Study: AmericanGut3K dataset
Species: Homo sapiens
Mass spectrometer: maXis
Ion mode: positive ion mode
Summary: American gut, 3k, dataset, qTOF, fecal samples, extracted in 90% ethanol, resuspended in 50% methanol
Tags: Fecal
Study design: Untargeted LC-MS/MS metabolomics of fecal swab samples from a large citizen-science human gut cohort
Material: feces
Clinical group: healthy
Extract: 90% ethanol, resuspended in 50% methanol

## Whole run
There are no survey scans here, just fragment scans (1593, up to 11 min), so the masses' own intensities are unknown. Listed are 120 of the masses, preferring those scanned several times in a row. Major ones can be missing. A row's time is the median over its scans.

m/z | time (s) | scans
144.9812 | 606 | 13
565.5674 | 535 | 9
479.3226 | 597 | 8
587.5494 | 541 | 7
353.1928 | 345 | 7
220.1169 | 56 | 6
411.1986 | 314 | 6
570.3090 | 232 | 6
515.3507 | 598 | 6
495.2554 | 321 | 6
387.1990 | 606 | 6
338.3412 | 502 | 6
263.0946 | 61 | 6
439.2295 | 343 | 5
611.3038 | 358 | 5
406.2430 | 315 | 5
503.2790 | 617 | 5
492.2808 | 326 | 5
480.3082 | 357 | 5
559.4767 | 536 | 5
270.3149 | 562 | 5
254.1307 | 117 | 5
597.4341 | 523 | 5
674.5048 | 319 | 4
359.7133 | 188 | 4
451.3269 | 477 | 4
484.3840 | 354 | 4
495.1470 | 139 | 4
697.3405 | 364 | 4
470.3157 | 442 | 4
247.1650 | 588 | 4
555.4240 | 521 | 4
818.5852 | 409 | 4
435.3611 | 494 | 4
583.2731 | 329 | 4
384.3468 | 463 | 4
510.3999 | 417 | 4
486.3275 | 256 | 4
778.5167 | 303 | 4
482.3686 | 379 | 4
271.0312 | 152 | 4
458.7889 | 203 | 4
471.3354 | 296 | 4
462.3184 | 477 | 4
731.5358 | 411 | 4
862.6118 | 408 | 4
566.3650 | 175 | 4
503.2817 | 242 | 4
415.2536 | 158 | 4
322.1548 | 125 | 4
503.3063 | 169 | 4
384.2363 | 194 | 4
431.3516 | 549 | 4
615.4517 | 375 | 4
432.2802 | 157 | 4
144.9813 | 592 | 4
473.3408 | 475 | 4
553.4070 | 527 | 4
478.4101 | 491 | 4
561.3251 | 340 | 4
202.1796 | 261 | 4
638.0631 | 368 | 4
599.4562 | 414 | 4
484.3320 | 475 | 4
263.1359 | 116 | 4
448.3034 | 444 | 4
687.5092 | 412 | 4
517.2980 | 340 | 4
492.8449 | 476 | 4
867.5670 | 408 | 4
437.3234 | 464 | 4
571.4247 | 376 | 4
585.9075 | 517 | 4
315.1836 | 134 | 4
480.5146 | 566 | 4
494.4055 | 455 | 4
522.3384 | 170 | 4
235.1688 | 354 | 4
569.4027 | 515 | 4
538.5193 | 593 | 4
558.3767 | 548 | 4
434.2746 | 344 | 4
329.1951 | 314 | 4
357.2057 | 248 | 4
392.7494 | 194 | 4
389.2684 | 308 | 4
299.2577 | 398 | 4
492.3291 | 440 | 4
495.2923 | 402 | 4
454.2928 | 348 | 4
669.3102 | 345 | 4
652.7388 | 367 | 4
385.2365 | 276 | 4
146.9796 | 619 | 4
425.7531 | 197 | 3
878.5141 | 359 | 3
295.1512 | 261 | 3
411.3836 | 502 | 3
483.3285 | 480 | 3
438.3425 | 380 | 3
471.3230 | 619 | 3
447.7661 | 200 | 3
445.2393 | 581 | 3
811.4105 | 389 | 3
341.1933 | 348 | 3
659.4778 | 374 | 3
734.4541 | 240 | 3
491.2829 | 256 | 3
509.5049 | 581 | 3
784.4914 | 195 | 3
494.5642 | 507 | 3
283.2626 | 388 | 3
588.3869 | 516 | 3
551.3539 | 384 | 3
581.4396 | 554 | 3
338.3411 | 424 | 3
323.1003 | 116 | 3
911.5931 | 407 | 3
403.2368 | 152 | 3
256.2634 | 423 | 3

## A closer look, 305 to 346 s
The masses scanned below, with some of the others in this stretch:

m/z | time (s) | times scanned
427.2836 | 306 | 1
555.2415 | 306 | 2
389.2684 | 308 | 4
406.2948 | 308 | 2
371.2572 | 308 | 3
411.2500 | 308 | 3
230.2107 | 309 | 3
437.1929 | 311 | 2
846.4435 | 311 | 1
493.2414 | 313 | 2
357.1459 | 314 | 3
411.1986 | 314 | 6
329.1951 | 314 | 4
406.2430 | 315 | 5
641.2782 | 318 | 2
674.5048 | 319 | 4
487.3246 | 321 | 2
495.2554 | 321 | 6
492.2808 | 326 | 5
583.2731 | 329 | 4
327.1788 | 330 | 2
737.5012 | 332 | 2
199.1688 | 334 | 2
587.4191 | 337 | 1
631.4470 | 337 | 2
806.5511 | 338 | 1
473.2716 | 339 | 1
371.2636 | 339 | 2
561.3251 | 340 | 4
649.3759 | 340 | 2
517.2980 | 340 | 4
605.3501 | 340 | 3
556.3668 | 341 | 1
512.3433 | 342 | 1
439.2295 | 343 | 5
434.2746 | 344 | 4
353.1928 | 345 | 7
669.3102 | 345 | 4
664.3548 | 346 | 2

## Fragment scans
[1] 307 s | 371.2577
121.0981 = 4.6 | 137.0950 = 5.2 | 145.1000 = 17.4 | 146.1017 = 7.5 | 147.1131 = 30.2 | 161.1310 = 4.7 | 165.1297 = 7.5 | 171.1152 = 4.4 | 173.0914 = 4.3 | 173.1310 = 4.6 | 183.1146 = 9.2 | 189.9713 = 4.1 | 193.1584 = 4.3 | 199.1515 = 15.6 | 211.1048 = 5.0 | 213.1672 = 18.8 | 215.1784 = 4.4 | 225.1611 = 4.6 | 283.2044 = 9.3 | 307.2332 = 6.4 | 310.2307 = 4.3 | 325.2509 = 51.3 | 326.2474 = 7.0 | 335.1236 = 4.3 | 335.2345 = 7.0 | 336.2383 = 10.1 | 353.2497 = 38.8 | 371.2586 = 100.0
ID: The ion is C24H35O3+. Possibly formed in the source.

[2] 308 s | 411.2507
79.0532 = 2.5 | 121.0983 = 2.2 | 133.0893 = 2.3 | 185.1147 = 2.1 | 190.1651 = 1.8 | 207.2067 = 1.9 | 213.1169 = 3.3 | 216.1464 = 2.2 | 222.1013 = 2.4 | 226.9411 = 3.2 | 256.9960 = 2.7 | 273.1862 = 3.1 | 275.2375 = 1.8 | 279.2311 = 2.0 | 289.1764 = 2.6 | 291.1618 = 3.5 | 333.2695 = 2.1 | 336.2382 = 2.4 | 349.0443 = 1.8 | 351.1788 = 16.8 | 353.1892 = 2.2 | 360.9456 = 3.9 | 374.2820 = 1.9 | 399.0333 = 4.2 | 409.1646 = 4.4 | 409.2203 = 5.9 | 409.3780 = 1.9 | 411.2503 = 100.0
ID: Best ion formula, uncertain: C24H36NaO4+. This scan alone may not settle the call.

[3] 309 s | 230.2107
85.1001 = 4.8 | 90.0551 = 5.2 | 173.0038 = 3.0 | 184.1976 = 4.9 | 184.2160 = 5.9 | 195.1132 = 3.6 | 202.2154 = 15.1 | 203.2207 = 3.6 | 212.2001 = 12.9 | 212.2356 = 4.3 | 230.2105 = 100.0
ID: [M+H]+ of C13H27NO2; best candidate, uncertain: CCCCCCCCC(C)NC(C)C(=O)O.
Chance of each structure for C13H27NO2 [M+H]+:
CCCCCCCCC(C)NC(C)C(=O)O, p=57%
other, p=43%
Fragment ions:
m/z 85.1001 C6H13+
m/z 90.0551 C3H8NO2+
m/z 202.2154 C12H28NO+
m/z 212.2001 C13H26NO+
m/z 230.2105 precursor

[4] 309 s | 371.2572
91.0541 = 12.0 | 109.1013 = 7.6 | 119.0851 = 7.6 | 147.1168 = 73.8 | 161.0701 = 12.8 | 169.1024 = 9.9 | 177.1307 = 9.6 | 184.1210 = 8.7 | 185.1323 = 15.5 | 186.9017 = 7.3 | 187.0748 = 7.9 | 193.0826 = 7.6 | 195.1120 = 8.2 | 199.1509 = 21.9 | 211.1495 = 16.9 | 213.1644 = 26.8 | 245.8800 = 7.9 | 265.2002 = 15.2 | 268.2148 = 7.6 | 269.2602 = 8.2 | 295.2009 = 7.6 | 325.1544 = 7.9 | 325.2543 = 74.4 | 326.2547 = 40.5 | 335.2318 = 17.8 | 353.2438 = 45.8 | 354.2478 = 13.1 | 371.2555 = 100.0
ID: The ion is C24H35O3+. This scan alone may not settle the call.

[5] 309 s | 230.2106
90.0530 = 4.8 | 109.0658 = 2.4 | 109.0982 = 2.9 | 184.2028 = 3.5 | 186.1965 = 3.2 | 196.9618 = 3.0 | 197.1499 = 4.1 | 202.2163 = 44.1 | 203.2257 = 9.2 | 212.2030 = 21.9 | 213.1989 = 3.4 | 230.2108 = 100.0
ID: Likely formula C13H27NO2 ([M+H]+, ion C13H28NO2+). This scan alone may not settle the call.
Chance of each structure for C13H27NO2 [M+H]+:
CCCCCCCNCCCCCC(=O)O, p=13%
other, p=87%
Fragment ions:
m/z 202.2163 C12H28NO+
m/z 230.2108 precursor

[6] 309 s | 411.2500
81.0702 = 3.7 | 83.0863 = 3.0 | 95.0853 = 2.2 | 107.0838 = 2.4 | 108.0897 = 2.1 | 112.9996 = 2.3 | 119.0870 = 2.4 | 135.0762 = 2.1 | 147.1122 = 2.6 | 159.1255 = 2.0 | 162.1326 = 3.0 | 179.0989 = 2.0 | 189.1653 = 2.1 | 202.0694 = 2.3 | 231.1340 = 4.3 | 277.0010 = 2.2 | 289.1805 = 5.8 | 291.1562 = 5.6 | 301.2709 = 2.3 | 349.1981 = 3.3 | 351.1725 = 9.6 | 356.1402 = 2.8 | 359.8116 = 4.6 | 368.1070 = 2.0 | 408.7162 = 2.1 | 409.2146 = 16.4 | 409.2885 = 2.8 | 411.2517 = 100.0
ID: Best ion formula, uncertain: C24H36NaO4+.

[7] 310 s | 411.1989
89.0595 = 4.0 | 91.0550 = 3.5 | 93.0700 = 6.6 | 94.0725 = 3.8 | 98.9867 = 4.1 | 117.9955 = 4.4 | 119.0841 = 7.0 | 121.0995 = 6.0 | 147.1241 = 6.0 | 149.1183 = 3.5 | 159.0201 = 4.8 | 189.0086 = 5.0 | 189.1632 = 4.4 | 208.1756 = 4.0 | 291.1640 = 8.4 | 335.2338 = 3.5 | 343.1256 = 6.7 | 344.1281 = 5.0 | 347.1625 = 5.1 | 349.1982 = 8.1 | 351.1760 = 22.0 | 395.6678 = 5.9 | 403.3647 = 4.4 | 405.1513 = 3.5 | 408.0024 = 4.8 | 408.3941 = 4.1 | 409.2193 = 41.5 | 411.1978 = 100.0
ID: Best ion formula, uncertain: C19H32NaO8+.

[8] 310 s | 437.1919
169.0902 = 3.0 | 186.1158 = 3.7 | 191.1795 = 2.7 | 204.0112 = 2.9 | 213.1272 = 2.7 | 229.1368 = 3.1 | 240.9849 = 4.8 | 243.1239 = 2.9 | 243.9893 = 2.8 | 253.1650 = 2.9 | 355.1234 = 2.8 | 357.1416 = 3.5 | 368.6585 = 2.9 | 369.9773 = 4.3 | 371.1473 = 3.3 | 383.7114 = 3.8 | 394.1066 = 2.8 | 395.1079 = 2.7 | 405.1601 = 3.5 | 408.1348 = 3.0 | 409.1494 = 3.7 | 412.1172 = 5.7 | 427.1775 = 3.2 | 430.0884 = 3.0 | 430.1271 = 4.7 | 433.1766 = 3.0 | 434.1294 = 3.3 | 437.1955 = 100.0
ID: Best ion formula, uncertain: C24H30NaO6+. This scan alone may not settle the call.

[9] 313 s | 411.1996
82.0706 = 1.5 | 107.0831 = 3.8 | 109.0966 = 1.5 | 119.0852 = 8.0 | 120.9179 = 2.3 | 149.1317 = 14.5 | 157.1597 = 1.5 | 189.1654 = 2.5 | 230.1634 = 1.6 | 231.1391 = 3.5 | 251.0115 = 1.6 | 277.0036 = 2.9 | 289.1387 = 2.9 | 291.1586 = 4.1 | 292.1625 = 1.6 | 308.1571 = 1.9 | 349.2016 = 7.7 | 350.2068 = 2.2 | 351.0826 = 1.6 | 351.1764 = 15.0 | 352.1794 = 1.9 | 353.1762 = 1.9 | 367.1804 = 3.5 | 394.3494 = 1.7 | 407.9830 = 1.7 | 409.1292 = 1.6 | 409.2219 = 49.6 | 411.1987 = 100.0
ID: Likely formula C19H32O8 ([M+Na]+, ion C19H32NaO8+).

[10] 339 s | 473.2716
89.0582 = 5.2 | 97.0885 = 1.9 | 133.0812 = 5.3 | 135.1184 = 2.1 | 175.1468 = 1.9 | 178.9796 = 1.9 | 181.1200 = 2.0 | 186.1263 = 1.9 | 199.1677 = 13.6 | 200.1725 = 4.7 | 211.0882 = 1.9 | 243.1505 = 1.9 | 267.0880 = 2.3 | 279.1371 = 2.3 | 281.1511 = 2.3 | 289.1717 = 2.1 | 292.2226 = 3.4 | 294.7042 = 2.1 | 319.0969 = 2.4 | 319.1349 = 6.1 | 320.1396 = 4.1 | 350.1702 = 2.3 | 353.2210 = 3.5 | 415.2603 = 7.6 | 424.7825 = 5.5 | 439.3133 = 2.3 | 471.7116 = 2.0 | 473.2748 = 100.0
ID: Not annotated.

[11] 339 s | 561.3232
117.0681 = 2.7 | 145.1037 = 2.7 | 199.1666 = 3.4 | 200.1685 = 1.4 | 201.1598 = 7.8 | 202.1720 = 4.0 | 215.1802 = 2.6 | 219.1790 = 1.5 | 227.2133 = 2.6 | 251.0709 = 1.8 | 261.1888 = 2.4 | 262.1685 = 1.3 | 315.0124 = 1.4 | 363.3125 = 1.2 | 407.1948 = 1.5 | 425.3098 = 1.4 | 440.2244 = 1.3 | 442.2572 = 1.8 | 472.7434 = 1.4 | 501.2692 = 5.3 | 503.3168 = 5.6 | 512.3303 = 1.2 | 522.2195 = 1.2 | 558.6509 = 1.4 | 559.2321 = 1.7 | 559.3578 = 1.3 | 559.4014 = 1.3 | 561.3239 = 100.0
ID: The ion is C26H50NaO11+. This scan alone may not settle the call.

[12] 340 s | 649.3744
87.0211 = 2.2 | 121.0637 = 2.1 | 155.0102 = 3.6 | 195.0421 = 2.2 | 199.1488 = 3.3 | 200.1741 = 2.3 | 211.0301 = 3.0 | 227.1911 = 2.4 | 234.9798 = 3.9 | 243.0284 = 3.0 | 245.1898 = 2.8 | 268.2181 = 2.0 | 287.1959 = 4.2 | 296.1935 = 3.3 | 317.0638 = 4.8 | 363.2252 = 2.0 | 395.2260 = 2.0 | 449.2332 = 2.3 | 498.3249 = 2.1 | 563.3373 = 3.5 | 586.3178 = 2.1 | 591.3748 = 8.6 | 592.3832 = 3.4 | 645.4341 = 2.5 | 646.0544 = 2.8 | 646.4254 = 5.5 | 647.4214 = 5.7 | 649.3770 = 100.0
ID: Best ion formula, uncertain: C30H58NaO13+. This scan alone may not settle the call.

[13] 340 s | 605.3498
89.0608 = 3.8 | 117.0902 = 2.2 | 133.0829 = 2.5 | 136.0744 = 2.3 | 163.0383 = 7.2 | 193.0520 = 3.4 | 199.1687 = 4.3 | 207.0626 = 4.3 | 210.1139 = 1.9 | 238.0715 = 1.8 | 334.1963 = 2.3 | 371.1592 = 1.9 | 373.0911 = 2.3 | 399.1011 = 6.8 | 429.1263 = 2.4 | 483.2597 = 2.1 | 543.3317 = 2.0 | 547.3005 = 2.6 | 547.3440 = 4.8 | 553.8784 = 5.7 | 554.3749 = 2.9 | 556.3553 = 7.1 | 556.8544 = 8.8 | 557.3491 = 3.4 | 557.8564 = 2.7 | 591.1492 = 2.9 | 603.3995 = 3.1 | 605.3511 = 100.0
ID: The ion is C28H54NaO12+. This scan alone may not settle the call.

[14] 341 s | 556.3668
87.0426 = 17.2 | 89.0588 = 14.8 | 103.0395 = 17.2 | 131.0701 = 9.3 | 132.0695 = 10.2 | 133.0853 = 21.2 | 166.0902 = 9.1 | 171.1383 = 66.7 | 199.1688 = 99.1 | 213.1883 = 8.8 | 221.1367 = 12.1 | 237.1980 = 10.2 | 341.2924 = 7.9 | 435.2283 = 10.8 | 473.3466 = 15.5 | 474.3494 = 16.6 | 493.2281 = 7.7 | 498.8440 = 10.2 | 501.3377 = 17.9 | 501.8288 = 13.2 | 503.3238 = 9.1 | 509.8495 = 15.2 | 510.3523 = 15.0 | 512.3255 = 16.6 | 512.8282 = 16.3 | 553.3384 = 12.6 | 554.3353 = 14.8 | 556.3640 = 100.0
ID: [M+NH4]+ of C26H50O11; best candidate, uncertain: CCCCCCCCCC(=O)OCCOCCOCCOCCOCCOCCOCCOCC(=O)O. Class: Carboxylic acids and derivatives. This scan alone may not settle the call.
Chance of each structure for C26H50O11 [M+NH4]+:
CCCCCCCCCC(=O)OCCOCCOCCOCCOCCOCCOCCOCC(=O)O, p=69%
other, p=31%
Fragment ions:
m/z 89.0588 C4H9O2+
m/z 103.0395 C4H7O3+
m/z 131.0701 C6H11O3+
m/z 133.0853 C6H13O3+
m/z 171.1383 C10H19O2+
m/z 199.1688 C12H23O2+
m/z 221.1367 C10H21O5+
m/z 556.3640 precursor

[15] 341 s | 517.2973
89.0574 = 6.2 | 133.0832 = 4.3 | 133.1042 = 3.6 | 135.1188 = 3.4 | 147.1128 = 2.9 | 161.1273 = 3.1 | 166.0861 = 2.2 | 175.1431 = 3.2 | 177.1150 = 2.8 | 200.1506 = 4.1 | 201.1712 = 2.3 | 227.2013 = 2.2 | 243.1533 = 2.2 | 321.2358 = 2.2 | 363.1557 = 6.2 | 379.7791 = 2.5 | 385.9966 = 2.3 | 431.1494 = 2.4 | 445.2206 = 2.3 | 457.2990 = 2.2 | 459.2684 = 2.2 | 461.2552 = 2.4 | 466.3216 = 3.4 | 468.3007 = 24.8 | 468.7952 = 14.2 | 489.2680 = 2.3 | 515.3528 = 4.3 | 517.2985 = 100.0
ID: Best ion formula, uncertain: C24H46NaO10+. This scan alone may not settle the call.

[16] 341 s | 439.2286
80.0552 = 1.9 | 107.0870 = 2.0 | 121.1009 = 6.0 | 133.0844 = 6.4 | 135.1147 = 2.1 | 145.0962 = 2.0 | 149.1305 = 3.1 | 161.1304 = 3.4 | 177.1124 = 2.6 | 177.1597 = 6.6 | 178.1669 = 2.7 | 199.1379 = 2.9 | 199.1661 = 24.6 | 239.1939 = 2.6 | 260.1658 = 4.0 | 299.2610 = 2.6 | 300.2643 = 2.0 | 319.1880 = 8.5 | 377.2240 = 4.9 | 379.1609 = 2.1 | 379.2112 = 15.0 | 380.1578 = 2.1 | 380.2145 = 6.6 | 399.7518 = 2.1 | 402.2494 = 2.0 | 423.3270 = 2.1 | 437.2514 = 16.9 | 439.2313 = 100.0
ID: The ion is C21H36NaO8+. This scan alone may not settle the call.

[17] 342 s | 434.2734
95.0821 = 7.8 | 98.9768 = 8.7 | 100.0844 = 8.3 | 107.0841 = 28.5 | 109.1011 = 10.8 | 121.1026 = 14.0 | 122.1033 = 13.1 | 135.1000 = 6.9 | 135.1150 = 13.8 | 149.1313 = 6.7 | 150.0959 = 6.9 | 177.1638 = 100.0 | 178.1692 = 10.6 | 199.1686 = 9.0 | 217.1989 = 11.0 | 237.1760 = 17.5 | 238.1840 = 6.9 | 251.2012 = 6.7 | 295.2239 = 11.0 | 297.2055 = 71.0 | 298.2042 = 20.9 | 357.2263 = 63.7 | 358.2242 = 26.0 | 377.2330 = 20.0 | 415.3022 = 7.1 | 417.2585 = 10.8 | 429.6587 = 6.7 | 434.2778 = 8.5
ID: Best ion formula, uncertain: C21H40NO8+. This scan alone may not settle the call.
Fragment ions:
m/z 109.1011 C8H13+
m/z 149.1313 C11H17+
m/z 177.1638 C13H21+
m/z 199.1686 C12H23O2+
m/z 251.2012 C16H27O2+
m/z 297.2055 C17H29O4+
m/z 357.2263 C19H33O6+
m/z 434.2778 precursor

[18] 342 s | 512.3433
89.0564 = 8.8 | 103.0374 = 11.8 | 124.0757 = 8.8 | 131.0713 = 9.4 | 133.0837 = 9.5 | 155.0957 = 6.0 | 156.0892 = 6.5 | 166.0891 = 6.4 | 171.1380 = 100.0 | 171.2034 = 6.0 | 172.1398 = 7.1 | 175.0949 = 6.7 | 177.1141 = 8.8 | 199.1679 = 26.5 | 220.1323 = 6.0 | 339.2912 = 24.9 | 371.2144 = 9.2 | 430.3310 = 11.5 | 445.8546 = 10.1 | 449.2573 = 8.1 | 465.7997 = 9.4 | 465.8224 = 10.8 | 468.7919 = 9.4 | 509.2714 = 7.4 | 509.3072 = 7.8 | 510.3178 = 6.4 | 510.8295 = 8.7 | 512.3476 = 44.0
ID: [M+NH4]+ of C24H46O10; best candidate, uncertain: CCCCCCCCCC(=O)OCCOCCOCCOCCOCCOCCOCC(=O)O. This scan alone may not settle the call.
Chance of each structure for C24H46O10 [M+NH4]+:
CCCCCCCCCC(=O)OCCOCCOCCOCCOCCOCCOCC(=O)O, p=53%
other, p=47%
Fragment ions:
m/z 171.1380 C10H19O2+
m/z 199.1679 C12H23O2+
m/z 220.1323 C13H18NO2+
m/z 512.3476 precursor

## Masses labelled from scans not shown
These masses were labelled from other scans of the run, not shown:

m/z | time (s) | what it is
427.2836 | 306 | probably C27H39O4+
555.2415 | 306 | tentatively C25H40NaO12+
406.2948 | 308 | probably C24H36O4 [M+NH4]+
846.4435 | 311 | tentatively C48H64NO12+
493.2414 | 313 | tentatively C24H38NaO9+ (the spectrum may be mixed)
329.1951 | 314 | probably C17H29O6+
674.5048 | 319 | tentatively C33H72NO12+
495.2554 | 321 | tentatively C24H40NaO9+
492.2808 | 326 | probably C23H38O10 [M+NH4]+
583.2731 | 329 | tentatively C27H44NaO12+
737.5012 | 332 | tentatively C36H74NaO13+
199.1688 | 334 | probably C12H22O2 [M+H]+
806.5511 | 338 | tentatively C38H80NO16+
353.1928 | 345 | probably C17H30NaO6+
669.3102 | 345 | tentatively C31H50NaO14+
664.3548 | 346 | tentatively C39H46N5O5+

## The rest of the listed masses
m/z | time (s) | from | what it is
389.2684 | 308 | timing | probably [M+H]+ of the molecule that gives 406.2948 (C24H36O4)
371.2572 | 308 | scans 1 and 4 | probably C24H35O3+
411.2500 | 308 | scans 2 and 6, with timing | probably [M+Na]+ of the molecule that gives 406.2948 (C24H36O4)
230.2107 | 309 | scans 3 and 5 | tentatively CCCCCCCCC(C)NC(C)C(=O)O, C13H27NO2 [M+H]+
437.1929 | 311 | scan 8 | tentatively C24H30NaO6+
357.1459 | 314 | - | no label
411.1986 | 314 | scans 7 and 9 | probably C19H32O8 [M+Na]+
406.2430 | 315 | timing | probably [M+NH4]+ of the molecule that gives 411.1986 (C19H32O8)
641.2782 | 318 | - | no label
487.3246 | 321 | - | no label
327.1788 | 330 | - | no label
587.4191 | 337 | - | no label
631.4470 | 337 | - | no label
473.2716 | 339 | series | likely a PEG-type polymer or detergent, one of a series 44.026 Da apart in neutral mass
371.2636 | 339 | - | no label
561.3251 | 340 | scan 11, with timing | probably [M+Na]+ of the molecule that gives 556.3668 (tentatively CCCCCCCCCC(=O)OCCOCCOCCOCCOCCOCCOCCOCC(=O)O), usually a lab contaminant
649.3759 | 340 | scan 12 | tentatively C30H58NaO13+, in a PEG-type series, so probably a contaminant
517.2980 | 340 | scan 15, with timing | probably [M+Na]+ of the molecule that gives 512.3433 (tentatively CCCCCCCCCC(=O)OCCOCCOCCOCCOCCOCCOCC(=O)O), usually a lab contaminant
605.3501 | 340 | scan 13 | probably C28H54NaO12+, in a PEG-type series, so probably a contaminant
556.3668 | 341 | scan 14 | tentatively CCCCCCCCCC(=O)OCCOCCOCCOCCOCCOCCOCCOCC(=O)O, C26H50O11 [M+NH4]+, usually a lab contaminant
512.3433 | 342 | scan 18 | tentatively CCCCCCCCCC(=O)OCCOCCOCCOCCOCCOCCOCC(=O)O, C24H46O10 [M+NH4]+, usually a lab contaminant
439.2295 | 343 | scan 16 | probably C21H36NaO8+
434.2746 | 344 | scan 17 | tentatively C21H40NO8+

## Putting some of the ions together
- At 308 s, 3 masses probably come from one molecule, C24H36O4: 406.2948 [M+NH4]+, 389.2684 [M+H]+ and 411.2500 [M+Na]+.
- At 314 s, 2 masses probably come from one molecule, C19H32O8: 411.1986 [M+Na]+ and 406.2430 [M+NH4]+.
- At 341 s, 2 masses probably come from one molecule, tentatively CCCCCCCCCC(=O)OCCOCCOCCOCCOCCOCCOCCOCC(=O)O (C26H50O11), usually a lab contaminant: 556.3668 [M+NH4]+ and 561.3251 [M+Na]+.
- At 342 s, 2 masses probably come from one molecule, tentatively CCCCCCCCCC(=O)OCCOCCOCCOCCOCCOCCOCC(=O)O (C24H46O10), usually a lab contaminant: 512.3433 [M+NH4]+ and 517.2980 [M+Na]+.